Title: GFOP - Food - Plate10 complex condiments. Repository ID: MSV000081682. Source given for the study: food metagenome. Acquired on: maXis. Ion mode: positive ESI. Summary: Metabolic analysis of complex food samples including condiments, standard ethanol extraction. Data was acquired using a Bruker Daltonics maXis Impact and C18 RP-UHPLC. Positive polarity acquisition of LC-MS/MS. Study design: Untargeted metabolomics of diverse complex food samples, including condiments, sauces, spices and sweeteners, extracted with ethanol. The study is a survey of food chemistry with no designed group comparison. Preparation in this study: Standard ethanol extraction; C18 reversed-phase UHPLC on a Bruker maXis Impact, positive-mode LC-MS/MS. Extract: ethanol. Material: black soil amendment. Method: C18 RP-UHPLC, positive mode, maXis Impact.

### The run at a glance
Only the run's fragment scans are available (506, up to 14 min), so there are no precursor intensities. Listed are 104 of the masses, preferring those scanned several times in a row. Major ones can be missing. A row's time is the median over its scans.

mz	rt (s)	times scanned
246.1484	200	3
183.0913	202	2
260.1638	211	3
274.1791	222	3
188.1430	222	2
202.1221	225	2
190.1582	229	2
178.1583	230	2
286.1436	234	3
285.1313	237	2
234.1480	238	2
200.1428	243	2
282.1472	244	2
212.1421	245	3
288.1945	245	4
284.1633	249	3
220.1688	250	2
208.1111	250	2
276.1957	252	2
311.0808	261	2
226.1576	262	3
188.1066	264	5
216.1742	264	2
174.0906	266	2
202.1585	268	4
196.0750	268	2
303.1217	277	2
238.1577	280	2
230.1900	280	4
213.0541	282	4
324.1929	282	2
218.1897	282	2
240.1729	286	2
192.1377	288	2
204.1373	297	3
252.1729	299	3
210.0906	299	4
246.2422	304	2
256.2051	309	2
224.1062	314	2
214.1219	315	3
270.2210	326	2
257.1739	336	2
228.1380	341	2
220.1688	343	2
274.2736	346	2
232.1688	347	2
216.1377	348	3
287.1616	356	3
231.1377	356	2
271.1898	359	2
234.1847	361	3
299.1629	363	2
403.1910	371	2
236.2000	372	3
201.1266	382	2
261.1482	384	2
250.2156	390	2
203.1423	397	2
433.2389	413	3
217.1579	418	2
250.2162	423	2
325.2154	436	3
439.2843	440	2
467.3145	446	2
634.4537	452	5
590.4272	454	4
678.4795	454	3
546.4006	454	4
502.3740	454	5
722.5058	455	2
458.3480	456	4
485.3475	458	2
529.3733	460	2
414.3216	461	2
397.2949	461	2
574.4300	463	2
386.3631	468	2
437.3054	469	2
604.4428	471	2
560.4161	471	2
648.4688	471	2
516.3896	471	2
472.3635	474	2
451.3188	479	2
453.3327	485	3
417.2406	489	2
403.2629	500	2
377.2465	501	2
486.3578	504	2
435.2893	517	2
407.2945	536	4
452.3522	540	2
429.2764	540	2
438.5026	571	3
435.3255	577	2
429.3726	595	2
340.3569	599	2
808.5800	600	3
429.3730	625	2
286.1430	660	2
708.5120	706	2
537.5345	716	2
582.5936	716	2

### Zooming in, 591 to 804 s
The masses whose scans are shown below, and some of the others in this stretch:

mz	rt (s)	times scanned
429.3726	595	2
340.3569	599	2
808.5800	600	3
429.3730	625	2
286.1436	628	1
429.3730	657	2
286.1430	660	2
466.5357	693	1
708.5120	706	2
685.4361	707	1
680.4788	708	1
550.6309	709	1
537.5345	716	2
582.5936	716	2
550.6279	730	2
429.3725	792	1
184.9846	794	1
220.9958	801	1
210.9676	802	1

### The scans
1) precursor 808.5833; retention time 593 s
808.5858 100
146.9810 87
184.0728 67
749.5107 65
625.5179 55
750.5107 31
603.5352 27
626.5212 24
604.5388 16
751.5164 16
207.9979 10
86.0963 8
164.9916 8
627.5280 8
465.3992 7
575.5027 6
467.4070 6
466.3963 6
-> Neutral losses: C3H9N to 749.5107. Best ion formula, uncertain: C44H84NNaO8P+. A better scan would help confirm this.

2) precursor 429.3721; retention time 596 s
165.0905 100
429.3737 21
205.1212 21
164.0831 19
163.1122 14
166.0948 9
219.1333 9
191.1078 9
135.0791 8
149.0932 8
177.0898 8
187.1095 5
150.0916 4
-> C29H49O2+; most likely C29H48O2 as [M+H]+. No structure assigned. Likely class: Prenol lipids.

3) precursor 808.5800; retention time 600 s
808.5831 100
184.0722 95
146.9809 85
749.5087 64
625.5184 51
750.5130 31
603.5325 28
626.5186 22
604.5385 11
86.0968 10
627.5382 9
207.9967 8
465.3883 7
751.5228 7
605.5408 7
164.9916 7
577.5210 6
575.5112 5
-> Neutral losses: C3H9N to 749.5087. Best ion formula, uncertain: C44H84NNaO8P+. A better scan would help confirm this.

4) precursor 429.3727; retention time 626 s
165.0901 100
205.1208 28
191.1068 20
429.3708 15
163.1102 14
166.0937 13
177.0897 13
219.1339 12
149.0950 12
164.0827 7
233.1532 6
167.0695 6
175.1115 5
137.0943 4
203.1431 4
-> The ion is C29H49O2+. Likely class: Prenol lipids.
Ranked candidates for C29H48O2 [M+H]+: Cc1c(C)c2c(c(C)c1O)CCC(C)(C=CCC(C)CCCC(C)CCCC(C)C)O2 (0.26) | other (0.74)

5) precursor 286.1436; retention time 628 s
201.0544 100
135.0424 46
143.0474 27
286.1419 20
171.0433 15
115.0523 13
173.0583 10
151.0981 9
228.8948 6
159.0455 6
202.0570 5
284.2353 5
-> Piperine, C17H19NO3, [M+H]+, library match (level 2). SMILES O=C(C=CC=Cc1ccc2c(c1)OCO2)N1CCCCC1. (Alkaloids and derivatives)

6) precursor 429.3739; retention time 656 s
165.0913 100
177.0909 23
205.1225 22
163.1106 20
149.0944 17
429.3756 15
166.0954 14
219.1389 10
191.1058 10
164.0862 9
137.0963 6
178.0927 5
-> The ion is C29H49O2+. Likely class: Prenol lipids.
Ranked candidates for C29H48O2 [M+H]+: Cc1c(C)c2c(c(C)c1O)CCC(C)(C=CCC(C)CCCC(C)CCCC(C)C)O2 (0.26) | other (0.74)

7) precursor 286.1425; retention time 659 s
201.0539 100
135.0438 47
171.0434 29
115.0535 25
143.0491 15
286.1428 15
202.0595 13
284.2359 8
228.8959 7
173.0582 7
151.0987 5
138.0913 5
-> Neutral formula C17H19NO3 ([M+H]+); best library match Piperine, SMILES O=C(C=CC=Cc1ccc2c(c1)OCO2)N1CCCCC1. No standard was run, so an isomer is possible. Compound class: Alkaloids and derivatives.

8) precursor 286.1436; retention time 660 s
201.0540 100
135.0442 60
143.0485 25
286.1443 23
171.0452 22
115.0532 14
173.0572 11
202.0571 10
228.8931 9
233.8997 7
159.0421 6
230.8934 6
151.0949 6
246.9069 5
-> Neutral formula C17H19NO3 ([M+H]+); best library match Piperine, SMILES O=C(C=CC=Cc1ccc2c(c1)OCO2)N1CCCCC1. Compound class: Alkaloids and derivatives.

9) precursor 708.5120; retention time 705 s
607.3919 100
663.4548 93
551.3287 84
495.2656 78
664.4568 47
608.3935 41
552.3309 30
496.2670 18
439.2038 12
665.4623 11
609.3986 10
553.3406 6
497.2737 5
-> Neutral losses: C2H7N to 663.4548. Formula candidates: C37H76NO7P2+ 0.09.

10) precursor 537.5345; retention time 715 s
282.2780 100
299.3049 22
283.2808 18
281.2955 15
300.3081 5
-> [M+H]+ of C34H68N2O2; a weak lead is N-[2-(hexadecanoylamino)ethyl]hexadecanamide, CCCCCCCCCCCCCCCC(=O)NCCNC(=O)CCCCCCCCCCCCCCC or something close to it. Likely class: Fatty Acyls.

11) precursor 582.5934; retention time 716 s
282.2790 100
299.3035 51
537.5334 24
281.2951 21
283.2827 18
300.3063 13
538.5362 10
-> Neutral losses: C2H7N to 537.5334. Likely N-[2-(hexadecanoylamino)ethyl]octadecanamide, CCCCCCCCCCCCCCCCCC(=O)NCCNC(=O)CCCCCCCCCCCCCCC or a close isomer (C36H72N2O2, [M+NH4]+).

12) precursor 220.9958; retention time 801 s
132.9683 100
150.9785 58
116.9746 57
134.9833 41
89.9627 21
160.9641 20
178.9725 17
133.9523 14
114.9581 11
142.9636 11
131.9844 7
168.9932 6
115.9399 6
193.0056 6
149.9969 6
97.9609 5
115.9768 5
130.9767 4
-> Likely inorganic or metal-containing ion.

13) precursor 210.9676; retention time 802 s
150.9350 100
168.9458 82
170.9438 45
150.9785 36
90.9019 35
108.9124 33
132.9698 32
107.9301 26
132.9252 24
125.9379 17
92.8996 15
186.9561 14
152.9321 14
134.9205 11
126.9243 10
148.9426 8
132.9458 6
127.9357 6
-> Likely inorganic or metal-containing ion.

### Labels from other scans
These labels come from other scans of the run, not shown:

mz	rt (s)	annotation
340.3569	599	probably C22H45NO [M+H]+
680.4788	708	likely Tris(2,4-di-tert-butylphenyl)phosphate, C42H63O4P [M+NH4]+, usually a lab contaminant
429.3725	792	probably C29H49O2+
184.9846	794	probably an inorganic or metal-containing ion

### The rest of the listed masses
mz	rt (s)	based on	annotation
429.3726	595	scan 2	probably C29H48O2 [M+H]+
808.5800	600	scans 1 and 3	tentatively C44H84NNaO8P+
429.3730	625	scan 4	C29H49O2+
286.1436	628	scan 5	putatively Piperine, C17H19NO3 [M+H]+
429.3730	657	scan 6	C29H49O2+
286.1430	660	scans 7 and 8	putatively Piperine, C17H19NO3 [M+H]+
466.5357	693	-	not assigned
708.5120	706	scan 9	not assigned
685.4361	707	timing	probably [M+Na]+ of the molecule that gives 680.4788 (likely Tris(2,4-di-tert-butylphenyl)phosphate), usually a lab contaminant
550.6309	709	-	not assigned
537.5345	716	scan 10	tentatively N-[2-(hexadecanoylamino)ethyl]hexadecanamide or an isomer, C34H68N2O2 [M+H]+, usually a lab contaminant
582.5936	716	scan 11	likely N-[2-(hexadecanoylamino)ethyl]octadecanamide or an isomer, C36H72N2O2 [M+NH4]+, usually a lab contaminant
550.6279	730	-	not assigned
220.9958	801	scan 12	probably an inorganic or metal-containing ion
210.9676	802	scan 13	probably an inorganic or metal-containing ion

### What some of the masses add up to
- At 708 s, 2 masses probably come from one molecule, likely Tris(2,4-di-tert-butylphenyl)phosphate (C42H63O4P), usually a lab contaminant: 680.4788 [M+NH4]+ and 685.4361 [M+Na]+.